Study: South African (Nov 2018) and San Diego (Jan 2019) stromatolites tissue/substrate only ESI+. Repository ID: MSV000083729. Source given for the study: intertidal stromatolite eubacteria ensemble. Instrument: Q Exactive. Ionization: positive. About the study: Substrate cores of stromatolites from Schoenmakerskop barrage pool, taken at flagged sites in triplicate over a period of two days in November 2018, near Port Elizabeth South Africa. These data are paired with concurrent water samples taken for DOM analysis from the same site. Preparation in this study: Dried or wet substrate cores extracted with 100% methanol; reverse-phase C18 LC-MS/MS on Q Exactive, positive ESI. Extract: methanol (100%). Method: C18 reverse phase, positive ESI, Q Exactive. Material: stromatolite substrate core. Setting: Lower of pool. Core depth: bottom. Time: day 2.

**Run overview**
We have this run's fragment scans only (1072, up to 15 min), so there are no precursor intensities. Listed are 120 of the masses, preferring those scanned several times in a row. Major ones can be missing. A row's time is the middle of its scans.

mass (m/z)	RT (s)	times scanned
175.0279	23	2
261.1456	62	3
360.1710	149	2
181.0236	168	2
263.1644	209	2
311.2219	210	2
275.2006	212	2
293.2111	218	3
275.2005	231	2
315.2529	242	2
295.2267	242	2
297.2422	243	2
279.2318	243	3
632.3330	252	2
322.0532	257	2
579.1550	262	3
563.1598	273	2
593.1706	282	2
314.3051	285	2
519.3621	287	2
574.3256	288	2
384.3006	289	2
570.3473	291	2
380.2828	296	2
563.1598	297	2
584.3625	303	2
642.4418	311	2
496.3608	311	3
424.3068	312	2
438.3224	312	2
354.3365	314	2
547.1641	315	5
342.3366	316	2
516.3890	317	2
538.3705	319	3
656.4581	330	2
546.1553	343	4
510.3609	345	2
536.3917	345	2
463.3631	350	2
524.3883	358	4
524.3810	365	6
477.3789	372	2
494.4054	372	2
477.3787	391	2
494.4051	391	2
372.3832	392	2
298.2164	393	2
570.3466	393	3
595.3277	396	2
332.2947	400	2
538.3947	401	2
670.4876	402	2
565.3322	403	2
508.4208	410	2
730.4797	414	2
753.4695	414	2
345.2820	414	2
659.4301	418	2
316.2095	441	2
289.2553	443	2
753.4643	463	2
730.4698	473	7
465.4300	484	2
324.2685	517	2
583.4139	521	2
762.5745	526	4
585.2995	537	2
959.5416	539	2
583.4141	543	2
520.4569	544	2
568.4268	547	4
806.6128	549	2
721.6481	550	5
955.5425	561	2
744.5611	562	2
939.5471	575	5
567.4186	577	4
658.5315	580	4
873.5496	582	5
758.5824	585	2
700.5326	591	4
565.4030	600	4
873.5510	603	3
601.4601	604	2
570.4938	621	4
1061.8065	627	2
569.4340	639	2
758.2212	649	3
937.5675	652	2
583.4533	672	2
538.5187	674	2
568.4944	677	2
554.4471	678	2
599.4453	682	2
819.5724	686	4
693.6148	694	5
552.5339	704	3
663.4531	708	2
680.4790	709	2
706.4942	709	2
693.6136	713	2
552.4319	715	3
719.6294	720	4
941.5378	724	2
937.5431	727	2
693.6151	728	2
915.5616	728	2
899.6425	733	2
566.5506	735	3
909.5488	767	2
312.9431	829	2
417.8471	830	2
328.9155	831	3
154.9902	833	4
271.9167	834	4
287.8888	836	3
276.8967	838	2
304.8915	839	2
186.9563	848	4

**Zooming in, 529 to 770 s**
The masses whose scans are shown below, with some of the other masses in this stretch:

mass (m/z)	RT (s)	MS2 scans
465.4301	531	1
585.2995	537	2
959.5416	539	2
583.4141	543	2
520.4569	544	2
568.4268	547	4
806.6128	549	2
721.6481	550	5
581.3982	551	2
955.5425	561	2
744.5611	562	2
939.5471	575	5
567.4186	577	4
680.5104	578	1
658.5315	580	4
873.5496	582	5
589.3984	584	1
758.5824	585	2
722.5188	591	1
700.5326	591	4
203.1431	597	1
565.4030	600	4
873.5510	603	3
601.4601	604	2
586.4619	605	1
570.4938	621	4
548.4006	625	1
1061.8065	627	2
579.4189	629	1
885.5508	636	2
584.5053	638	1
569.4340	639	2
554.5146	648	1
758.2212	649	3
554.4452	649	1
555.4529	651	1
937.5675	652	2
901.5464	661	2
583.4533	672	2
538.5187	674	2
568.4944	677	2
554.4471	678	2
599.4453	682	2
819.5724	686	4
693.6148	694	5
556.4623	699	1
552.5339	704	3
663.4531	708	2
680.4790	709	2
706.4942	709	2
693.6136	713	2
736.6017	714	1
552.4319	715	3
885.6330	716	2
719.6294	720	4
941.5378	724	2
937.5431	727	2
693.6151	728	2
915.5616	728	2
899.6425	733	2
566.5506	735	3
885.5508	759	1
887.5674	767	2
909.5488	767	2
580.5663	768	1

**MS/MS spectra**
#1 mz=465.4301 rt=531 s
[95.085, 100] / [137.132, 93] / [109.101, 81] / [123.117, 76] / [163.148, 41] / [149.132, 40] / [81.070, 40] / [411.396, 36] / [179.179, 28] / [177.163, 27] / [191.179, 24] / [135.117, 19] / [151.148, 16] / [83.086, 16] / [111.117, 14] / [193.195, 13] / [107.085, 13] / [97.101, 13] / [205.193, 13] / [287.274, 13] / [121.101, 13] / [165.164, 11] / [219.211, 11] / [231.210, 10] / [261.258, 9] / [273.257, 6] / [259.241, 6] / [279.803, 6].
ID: Likely formula C30H56O3 ([M+H]+, ion C30H57O3+).
Annotated peaks: 261.258: C19H33+; 231.210: C17H27+; 219.211: C16H27+; 193.195: C14H25+; 191.179: C14H23+; 179.179: C13H23+; 177.163: C13H21+; 165.164: C12H21+; 163.148: C12H19+; 151.148: C11H19+; 149.132: C11H17+; 137.132: C10H17+; 135.117: C10H15+; 123.117: C9H15+; 121.101: C9H13+; 111.117: C8H15+; 109.101: C8H13+; 107.085: C8H11+; 97.101: C7H13+; 95.085: C7H11+; 83.086: C6H11+; 81.070: C6H9+

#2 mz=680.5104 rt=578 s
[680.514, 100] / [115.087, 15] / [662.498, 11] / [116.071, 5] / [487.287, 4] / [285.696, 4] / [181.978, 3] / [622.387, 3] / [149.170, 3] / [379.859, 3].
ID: Losses from the precursor: H2O to 662.498. Low-mass fragments fit 116.071 C5H10NO2+, 115.087 C5H11N2O+.

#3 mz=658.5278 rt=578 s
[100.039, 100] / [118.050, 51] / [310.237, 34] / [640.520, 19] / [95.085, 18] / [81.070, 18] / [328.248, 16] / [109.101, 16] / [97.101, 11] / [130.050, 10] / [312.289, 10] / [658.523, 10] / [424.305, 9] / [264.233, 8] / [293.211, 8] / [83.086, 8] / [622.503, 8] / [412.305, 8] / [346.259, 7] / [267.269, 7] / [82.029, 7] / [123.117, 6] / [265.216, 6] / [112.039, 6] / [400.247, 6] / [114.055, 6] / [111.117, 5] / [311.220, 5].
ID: Best ion formula, uncertain: C37H72NO8+. A better scan would help confirm this.
Annotated peaks: 658.523: C37H72NO8+ precursor; 622.503: C37H68NO6+; 412.305: C23H42NO5+; 346.259: C18H36NO5+; 328.248: C18H34NO4+; 312.289: C19H38NO2+; 311.220: C18H31O4+; 310.237: C18H32NO3+; 293.211: C18H29O3+; 267.269: C18H35O+; 265.216: C17H29O2+; 264.233: C17H30NO+; 130.050: C5H8NO3+; 123.117: C9H15+; 118.050: C4H8NO3+; 114.055: C5H8NO2+; 112.039: C5H6NO2+; 111.117: C8H15+; 109.101: C8H13+; 100.039: C4H6NO2+; 97.101: C7H13+; 95.085: C7H11+; 83.086: C6H11+; 82.029: C4H4NO+; 81.070: C6H9+

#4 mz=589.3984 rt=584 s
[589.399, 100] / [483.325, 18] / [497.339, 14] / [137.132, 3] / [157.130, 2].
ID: Likely formula C40H54O2 ([M+Na]+, ion C40H54NaO2+). This ion alone may not settle the call.
Annotated peaks: 589.399: C40H54NaO2+ precursor; 497.339: C33H46NaO2+; 483.325: C34H43O2+; 137.132: C10H17+

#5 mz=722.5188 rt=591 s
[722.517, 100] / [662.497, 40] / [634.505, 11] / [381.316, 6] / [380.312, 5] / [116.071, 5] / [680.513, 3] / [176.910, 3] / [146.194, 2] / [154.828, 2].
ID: Likely formula C39H73NO9 ([M+Na]+, ion C39H73NNaO9+). This ion alone may not settle the call.
Annotated peaks: 722.517: C39H73NNaO9+ precursor; 662.497: C37H69NNaO7+; 634.505: C38H68NO6+; 381.316: C27H41O+; 380.312: C21H43NNaO3+; 116.071: C5H10NO2+

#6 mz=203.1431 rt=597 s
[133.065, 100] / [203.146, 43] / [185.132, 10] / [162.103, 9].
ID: Likely formula C14H18O ([M+H]+, ion C14H19O+).
Annotated peaks: 185.132: C14H17+; 133.065: C9H9O+

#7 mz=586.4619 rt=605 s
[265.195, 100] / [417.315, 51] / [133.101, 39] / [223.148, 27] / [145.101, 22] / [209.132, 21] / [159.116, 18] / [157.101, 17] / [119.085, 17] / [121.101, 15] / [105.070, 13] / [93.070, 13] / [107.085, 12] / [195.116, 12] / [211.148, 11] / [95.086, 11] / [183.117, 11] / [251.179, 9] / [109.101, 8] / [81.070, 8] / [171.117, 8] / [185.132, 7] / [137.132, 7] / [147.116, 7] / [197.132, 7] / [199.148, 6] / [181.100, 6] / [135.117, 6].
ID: Likely formula C40H56O2 ([M+NH4]+, ion C40H60NO2+).
Annotated peaks: 417.315: C30H41O+; 265.195: C20H25+; 251.179: C19H23+; 223.148: C17H19+; 211.148: C16H19+; 209.132: C16H17+; 199.148: C15H19+; 197.132: C15H17+; 195.116: C15H15+; 185.132: C14H17+; 183.117: C14H15+; 181.100: C14H13+; 171.117: C13H15+; 159.116: C12H15+; 157.101: C12H13+; 147.116: C11H15+; 145.101: C11H13+; 137.132: C10H17+; 135.117: C10H15+; 133.101: C10H13+; 121.101: C9H13+; 119.085: C9H11+; 109.101: C8H13+; 107.085: C8H11+; 105.070: C8H9+; 95.086: C7H11+; 93.070: C7H9+; 81.070: C6H9+

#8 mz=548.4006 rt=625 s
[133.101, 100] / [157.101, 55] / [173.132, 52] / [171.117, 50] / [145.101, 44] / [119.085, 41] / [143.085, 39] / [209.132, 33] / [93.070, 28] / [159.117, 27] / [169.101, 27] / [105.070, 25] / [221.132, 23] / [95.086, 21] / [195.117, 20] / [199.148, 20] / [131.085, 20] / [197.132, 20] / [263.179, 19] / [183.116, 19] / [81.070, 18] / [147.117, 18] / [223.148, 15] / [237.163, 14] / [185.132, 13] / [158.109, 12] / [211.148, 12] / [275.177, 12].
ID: Low-mass fragments fit 173.132 C13H17+, 171.117 C13H15+, 169.101 C13H13+, 159.117 C12H15+, 157.101 C12H13+, 147.117 C11H15+, 145.101 C11H13+, 143.085 C11H11+, 133.101 C10H13+, 131.085 C10H11+, 119.085 C9H11+, 105.070 C8H9+, 95.086 C7H11+, 93.070 C7H9+, 81.070 C6H9+.

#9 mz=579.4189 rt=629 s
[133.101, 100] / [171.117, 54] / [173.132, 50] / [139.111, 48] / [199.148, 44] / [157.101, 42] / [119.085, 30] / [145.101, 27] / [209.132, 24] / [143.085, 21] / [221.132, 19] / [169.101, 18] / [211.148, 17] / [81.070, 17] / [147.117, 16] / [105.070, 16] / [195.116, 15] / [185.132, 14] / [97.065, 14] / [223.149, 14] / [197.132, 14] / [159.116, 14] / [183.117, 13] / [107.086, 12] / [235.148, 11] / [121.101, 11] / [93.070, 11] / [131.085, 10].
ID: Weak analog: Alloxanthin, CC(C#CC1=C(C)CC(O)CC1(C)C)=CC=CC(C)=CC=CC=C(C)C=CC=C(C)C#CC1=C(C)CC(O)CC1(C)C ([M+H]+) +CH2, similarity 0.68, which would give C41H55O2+. Formula candidates: C41H55O2+ 0.85; C33H59N2O4S+ 0.10. The first would be C41H54O2 as [M+H]+. Under C41H55O2+: fragments: 235.148 C18H19+, 223.149 C17H19+, 221.132 C17H17+, 211.148 C16H19+, 209.132 C16H17+, 199.148 C15H19+, 197.132 C15H17+, 195.116 C15H15+, 185.132 C14H17+, 183.117 C14H15+, 173.132 C13H17+, 171.117 C13H15+, 169.101 C13H13+, 159.116 C12H15+, 157.101 C12H13+, 147.117 C11H15+, 145.101 C11H13+, 143.085 C11H11+, 139.111 C9H15O+, 133.101 C10H13+, 131.085 C10H11+, 121.101 C9H13+, 119.085 C9H11+, 107.086 C8H11+, 105.070 C8H9+, 97.065 C6H9O+, 93.070 C7H9+, 81.070 C6H9+.

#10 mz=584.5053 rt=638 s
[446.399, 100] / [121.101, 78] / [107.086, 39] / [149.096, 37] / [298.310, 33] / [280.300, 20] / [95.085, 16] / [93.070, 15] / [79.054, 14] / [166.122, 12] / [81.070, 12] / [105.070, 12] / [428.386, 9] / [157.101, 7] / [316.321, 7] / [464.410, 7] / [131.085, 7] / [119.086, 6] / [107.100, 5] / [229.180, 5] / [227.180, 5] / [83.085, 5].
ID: Formula candidates: C38H66NO3+ 0.52. Under C38H66NO3+: peaks explained: 464.410 C29H54NO3+, 446.399 C29H52NO2+, 316.321 C19H42NO2+, 298.310 C19H40NO+, 280.300 C19H38N+, 229.180 C13H25O3+, 227.180 C17H23+, 166.122 C10H16NO+, 157.101 C12H13+, 149.096 C10H13O+, 131.085 C10H11+, 121.101 C9H13+, 119.086 C9H11+, 107.086 C8H11+, 105.070 C8H9+, 95.085 C7H11+, 93.070 C7H9+, 83.085 C6H11+, 81.070 C6H9+, 79.054 C6H7+.

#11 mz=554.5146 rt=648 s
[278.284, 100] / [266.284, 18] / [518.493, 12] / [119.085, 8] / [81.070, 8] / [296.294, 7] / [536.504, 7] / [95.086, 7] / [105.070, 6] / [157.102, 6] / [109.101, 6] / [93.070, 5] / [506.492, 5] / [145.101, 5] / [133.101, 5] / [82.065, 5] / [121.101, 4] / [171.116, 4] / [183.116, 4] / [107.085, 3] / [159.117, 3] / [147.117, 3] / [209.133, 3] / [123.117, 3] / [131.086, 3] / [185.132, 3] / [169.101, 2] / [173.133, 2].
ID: Likely the lipid Cer 34:1;O3 (C34H67NO4, [M+H]+).
Annotated peaks: 536.504: C34H66NO3+; 518.493: C34H64NO2+; 506.492: C33H64NO2+; 296.294: C19H38NO+; 278.284: C19H36N+; 266.284: C18H36N+; 157.102: C12H13+; 145.101: C11H13+; 133.101: C10H13+; 121.101: C9H13+; 119.085: C9H11+; 109.101: C8H13+; 105.070: C8H9+; 95.086: C7H11+; 93.070: C7H9+; 82.065: C5H8N+; 81.070: C6H9+

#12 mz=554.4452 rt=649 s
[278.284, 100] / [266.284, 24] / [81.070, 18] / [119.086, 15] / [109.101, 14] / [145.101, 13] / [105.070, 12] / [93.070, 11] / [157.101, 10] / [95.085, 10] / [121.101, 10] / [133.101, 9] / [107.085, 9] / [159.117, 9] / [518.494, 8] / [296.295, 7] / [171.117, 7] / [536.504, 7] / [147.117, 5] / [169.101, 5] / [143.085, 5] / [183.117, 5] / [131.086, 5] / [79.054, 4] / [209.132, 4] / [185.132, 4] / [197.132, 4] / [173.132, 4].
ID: Low-mass fragments fit 171.117 C13H15+, 169.101 C13H13+, 159.117 C12H15+, 157.101 C12H13+, 147.117 C11H15+, 145.101 C11H13+, 143.085 C11H11+, 133.101 C10H13+, 121.101 C9H13+, 119.086 C9H11+, 109.101 C8H13+, 107.085 C8H11+, 105.070 C8H9+, 95.085 C7H11+, 93.070 C7H9+, 81.070 C6H9+.

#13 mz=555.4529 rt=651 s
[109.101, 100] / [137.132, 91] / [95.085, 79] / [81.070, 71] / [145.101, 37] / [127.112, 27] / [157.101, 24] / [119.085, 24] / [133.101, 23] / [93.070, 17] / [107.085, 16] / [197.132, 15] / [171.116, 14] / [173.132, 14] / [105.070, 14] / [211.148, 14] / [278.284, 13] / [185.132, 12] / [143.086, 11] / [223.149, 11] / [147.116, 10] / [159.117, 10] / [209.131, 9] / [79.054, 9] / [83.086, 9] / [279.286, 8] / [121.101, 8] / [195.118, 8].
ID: Formula candidates: C35H59N2O3+ 0.41. Low-mass fragments fit 173.132 C13H17+, 171.116 C13H15+, 159.117 C12H15+, 157.101 C12H13+, 147.116 C11H15+, 145.101 C11H13+, 143.086 C11H11+, 137.132 C10H17+, 133.101 C10H13+, 127.112 C8H15O+, 121.101 C9H13+, 119.085 C9H11+, 109.101 C8H13+, 107.085 C8H11+, 105.070 C8H9+, 95.085 C7H11+, 93.070 C7H9+, 83.086 C6H11+, 81.070 C6H9+, 79.054 C6H7+.

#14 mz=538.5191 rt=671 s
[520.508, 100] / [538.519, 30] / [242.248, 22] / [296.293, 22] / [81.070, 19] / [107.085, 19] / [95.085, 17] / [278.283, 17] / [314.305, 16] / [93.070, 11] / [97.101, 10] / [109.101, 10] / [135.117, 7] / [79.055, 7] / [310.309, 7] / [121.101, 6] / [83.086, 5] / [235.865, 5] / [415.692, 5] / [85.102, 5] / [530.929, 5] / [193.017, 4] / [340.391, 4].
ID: A weak lead: Cer 34:1;O2, C34H67NO3, [M+H]+.
Annotated peaks: 538.519: C34H68NO3+ precursor; 520.508: C34H66NO2+; 314.305: C19H40NO2+; 310.309: C20H40NO+; 296.293: C19H38NO+; 278.283: C19H36N+; 242.248: C15H32NO+; 135.117: C10H15+; 121.101: C9H13+; 109.101: C8H13+; 107.085: C8H11+; 97.101: C7H13+; 95.085: C7H11+; 93.070: C7H9+; 85.102: C6H13+; 83.086: C6H11+; 81.070: C6H9+; 79.055: C6H7+

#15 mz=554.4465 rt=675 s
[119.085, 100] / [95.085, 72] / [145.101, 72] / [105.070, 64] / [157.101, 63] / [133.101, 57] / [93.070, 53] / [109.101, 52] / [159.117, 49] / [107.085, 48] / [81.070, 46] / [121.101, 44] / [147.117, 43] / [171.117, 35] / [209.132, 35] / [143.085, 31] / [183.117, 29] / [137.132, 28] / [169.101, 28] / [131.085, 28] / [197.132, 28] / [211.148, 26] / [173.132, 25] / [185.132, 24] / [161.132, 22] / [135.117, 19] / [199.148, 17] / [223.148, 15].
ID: Formula candidates: C38H56N3+ 0.13. Low-mass fragments fit 173.132 C13H17+, 171.117 C13H15+, 169.101 C13H13+, 161.132 C12H17+, 159.117 C12H15+, 157.101 C12H13+, 147.117 C11H15+, 145.101 C11H13+, 143.085 C11H11+, 137.132 C10H17+, 135.117 C10H15+, 133.101 C10H13+, 131.085 C10H11+, 121.101 C9H13+, 119.085 C9H11+, 109.101 C8H13+, 107.085 C8H11+, 105.070 C8H9+, 95.085 C7H11+, 93.070 C7H9+, 81.070 C6H9+.

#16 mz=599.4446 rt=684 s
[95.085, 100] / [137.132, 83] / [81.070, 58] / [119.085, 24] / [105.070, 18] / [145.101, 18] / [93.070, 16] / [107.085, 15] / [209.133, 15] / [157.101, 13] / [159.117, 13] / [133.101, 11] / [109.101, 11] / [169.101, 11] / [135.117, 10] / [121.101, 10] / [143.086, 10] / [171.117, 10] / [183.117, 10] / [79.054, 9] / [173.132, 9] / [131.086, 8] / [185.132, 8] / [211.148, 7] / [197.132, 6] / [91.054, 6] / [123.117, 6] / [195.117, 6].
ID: Formula candidates: C41H59O3+ 0.53; C34H64O6P+ 0.24. The first would be C41H58O3 as [M+H]+. Under C41H59O3+: peaks explained: 211.148 C16H19+, 209.133 C16H17+, 197.132 C15H17+, 195.117 C15H15+, 185.132 C14H17+, 183.117 C14H15+, 173.132 C13H17+, 171.117 C13H15+, 169.101 C13H13+, 159.117 C12H15+, 157.101 C12H13+, 145.101 C11H13+, 143.086 C11H11+, 137.132 C10H17+, 135.117 C10H15+, 133.101 C10H13+, 131.086 C10H11+, 123.117 C9H15+, 121.101 C9H13+, 119.085 C9H11+, 109.101 C8H13+, 107.085 C8H11+, 105.070 C8H9+, 95.085 C7H11+, 93.070 C7H9+, 91.054 C7H7+, 81.070 C6H9+, 79.054 C6H7+.

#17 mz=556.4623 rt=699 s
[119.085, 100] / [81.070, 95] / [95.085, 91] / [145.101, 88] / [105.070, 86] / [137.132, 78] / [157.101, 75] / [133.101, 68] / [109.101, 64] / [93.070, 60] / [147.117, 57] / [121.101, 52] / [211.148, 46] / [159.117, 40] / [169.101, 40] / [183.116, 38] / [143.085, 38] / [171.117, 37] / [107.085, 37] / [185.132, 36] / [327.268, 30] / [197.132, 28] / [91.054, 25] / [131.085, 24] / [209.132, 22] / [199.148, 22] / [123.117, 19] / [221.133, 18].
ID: Formula candidates: C38H58N3+ 0.14. Low-mass fragments fit 171.117 C13H15+, 169.101 C13H13+, 159.117 C12H15+, 157.101 C12H13+, 147.117 C11H15+, 145.101 C11H13+, 143.085 C11H11+, 137.132 C10H17+, 133.101 C10H13+, 131.085 C10H11+, 123.117 C9H15+, 121.101 C9H13+, 119.085 C9H11+, 109.101 C8H13+, 107.085 C8H11+, 105.070 C8H9+, 95.085 C7H11+, 93.070 C7H9+, 91.054 C7H7+, 81.070 C6H9+.

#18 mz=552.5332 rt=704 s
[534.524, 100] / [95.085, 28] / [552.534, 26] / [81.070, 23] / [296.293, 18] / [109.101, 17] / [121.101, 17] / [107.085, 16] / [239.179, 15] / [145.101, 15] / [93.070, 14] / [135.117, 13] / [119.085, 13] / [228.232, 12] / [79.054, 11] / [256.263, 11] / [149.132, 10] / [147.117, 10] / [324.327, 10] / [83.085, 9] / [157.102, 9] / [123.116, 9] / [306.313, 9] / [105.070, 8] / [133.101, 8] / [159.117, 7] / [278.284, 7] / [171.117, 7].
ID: Likely formula C35H69NO3 ([M+H]+, ion C35H70NO3+).
Annotated peaks: 552.534: C35H70NO3+ precursor; 534.524: C35H68NO2+; 278.284: C19H36N+; 256.263: C16H34NO+; 228.232: C14H30NO+; 171.117: C13H15+; 159.117: C12H15+; 157.102: C12H13+; 149.132: C11H17+; 147.117: C11H15+; 145.101: C11H13+; 135.117: C10H15+; 133.101: C10H13+; 123.116: C9H15+; 121.101: C9H13+; 119.085: C9H11+; 109.101: C8H13+; 107.085: C8H11+; 105.070: C8H9+; 95.085: C7H11+; 93.070: C7H9+; 83.085: C6H11+; 81.070: C6H9+; 79.054: C6H7+

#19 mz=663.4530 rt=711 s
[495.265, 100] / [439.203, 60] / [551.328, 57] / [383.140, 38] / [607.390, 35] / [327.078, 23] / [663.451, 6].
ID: Level 2: Tris(2,4-di-tert-butylphenyl)phosphate | C42H63O4P | [M+H]+ | CC(C)(C)c1ccc(OP(=O)(Oc2ccc(C(C)(C)C)cc2C(C)(C)C)Oc2ccc(C(C)(C)C)cc2C(C)(C)C)c(C(C)(C)C)c1. Compound class: Organic acids and derivatives > Organic phosphoric acids and derivatives.
Annotated peaks: 663.451: C42H64O4P+ precursor; 607.390: C38H56O4P+; 551.328: C34H48O4P+; 495.265: C30H40O4P+; 439.203: C26H32O4P+; 383.140: C22H24O4P+

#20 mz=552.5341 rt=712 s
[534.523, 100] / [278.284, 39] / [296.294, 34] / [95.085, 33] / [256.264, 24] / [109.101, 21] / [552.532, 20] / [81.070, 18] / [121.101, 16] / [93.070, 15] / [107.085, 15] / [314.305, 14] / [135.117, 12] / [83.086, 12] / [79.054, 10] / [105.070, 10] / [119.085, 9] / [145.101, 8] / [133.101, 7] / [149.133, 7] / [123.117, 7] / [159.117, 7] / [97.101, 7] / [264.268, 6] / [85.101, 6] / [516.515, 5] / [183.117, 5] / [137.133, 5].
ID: Likely formula C35H69NO3 ([M+H]+, ion C35H70NO3+). Class: Sphingolipids.
Annotated peaks: 552.532: C35H70NO3+ precursor; 534.523: C35H68NO2+; 516.515: C35H66NO+; 314.305: C19H40NO2+; 296.294: C19H38NO+; 278.284: C19H36N+; 264.268: C18H34N+; 256.264: C16H34NO+; 159.117: C12H15+; 149.133: C11H17+; 145.101: C11H13+; 137.133: C10H17+; 135.117: C10H15+; 133.101: C10H13+; 123.117: C9H15+; 121.101: C9H13+; 119.085: C9H11+; 109.101: C8H13+; 107.085: C8H11+; 105.070: C8H9+; 97.101: C7H13+; 95.085: C7H11+; 93.070: C7H9+; 85.101: C6H13+; 83.086: C6H11+; 81.070: C6H9+; 79.054: C6H7+

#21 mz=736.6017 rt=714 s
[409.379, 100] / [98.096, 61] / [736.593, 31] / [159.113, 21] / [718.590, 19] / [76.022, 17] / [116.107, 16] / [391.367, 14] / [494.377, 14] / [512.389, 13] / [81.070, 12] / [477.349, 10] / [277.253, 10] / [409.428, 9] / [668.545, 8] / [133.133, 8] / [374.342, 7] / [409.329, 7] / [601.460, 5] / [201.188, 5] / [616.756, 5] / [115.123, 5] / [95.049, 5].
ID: Formula candidates: C43H82N3O4S+ 0.20. Losses from the precursor: H2O to 718.590. Low-mass fragments fit 159.113 C7H15N2O2+, 133.133 C6H17N2O+, 116.107 C6H14NO+, 115.123 C6H15N2+, 98.096 C6H12N+, 81.070 C6H9+.

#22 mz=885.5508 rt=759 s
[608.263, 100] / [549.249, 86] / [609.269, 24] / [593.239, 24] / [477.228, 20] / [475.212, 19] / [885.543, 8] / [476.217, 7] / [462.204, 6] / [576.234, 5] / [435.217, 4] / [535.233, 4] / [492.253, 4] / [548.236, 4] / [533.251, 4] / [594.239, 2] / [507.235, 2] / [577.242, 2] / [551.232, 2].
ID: Best ion formula, uncertain: C55H73N4O6+. This ion alone may not settle the call.
Annotated peaks: 885.543: C55H73N4O6+ precursor; 609.269: C35H37N4O6+; 608.263: C35H36N4O6+•; 593.239: C34H33N4O6+; 549.249: C33H33N4O4+; 535.233: C32H31N4O4+

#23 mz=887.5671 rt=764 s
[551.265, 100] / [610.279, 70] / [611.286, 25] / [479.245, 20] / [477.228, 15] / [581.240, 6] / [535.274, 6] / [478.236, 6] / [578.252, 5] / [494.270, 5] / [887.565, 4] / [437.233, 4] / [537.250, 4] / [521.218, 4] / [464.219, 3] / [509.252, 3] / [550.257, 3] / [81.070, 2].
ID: Likely formula C55H74N4O6 ([M+H]+, ion C55H75N4O6+). Class: Tetrapyrroles and derivatives.
Annotated peaks: 887.565: C55H75N4O6+ precursor; 611.286: C35H39N4O6+; 610.279: C35H38N4O6+•; 581.240: C33H33N4O6+; 551.265: C33H35N4O4+; 494.270: C33H36NO3+; 478.236: C32H32NO3+

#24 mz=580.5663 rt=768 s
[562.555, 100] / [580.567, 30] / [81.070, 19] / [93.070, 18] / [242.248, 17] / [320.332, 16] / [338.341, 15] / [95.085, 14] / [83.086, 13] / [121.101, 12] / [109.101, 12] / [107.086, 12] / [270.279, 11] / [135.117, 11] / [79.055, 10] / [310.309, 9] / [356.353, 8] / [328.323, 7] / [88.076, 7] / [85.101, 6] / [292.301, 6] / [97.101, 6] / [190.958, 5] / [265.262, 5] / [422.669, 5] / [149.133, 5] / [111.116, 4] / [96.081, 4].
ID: A weak lead: Cer 37:1;O2, C37H73NO3, [M+H]+.
Annotated peaks: 580.567: C37H74NO3+ precursor; 562.555: C37H72NO2+; 356.353: C22H46NO2+; 338.341: C22H44NO+; 320.332: C22H42N+; 310.309: C20H40NO+; 292.301: C20H38N+; 270.279: C17H36NO+; 242.248: C15H32NO+; 149.133: C11H17+; 135.117: C10H15+; 121.101: C9H13+; 111.116: C8H15+; 109.101: C8H13+; 107.086: C8H11+; 97.101: C7H13+; 96.081: C6H10N+; 95.085: C7H11+; 93.070: C7H9+; 88.076: C4H10NO+; 85.101: C6H13+; 83.086: C6H11+; 81.070: C6H9+; 79.055: C6H7+

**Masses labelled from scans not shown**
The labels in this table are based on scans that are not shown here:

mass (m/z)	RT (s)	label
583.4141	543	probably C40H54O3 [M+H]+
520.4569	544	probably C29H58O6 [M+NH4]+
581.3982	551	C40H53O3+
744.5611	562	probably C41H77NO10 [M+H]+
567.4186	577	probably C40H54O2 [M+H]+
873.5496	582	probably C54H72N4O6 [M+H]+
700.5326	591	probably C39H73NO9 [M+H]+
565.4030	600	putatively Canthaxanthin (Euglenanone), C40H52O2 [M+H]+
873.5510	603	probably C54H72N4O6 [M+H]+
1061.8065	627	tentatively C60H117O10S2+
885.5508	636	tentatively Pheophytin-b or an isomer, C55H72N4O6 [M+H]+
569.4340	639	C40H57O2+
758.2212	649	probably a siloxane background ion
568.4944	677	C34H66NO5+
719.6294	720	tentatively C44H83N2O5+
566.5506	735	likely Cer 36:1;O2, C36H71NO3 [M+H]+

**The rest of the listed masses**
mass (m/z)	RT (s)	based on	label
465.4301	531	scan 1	probably C30H56O3 [M+H]+
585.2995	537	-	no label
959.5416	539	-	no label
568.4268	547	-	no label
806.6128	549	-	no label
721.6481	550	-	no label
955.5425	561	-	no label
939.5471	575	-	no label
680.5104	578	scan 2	no label
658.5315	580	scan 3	tentatively C37H72NO8+
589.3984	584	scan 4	probably C40H54O2 [M+Na]+
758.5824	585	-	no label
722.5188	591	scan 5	probably C39H73NO9 [M+Na]+
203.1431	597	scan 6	probably C14H18O [M+H]+
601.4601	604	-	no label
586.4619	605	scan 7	probably C40H56O2 [M+NH4]+
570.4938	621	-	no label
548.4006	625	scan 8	no label
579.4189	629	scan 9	no label
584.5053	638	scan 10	no label
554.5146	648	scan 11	likely Cer 34:1;O3, C34H67NO4 [M+H]+
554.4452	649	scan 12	no label
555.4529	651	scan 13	no label
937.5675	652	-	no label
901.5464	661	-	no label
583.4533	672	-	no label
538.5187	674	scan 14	tentatively Cer 34:1;O2, C34H67NO3 [M+H]+
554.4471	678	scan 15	no label
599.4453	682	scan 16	no label
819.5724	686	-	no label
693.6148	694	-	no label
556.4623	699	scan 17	no label
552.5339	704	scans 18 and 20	probably C35H69NO3 [M+H]+
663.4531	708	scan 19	putatively Tris(2,4-di-tert-butylphenyl)phosphate, C42H63O4P [M+H]+, usually a lab contaminant
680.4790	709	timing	probably [M+NH4]+ of the molecule that gives 663.4531 (putatively Tris(2,4-di-tert-butylphenyl)phosphate), usually a lab contaminant
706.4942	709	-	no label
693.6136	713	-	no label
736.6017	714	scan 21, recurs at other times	no label (perhaps background, or a peak's tail)
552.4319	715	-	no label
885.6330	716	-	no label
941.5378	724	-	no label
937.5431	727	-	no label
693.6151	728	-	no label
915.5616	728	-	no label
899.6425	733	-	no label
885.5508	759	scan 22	tentatively C55H73N4O6+
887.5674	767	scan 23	probably C55H74N4O6 [M+H]+
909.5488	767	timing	probably [M+Na]+ of the molecule that gives 887.5674 (C55H74N4O6)
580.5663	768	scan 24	tentatively Cer 37:1;O2, C37H73NO3 [M+H]+

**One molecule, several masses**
- At 708 s, 2 masses probably come from one molecule, putatively Tris(2,4-di-tert-butylphenyl)phosphate (C42H63O4P), usually a lab contaminant: 663.4531 [M+H]+ and 680.4790 [M+NH4]+.
- At 767 s, 2 masses probably come from one molecule, C55H74N4O6: 887.5674 [M+H]+ and 909.5488 [M+Na]+.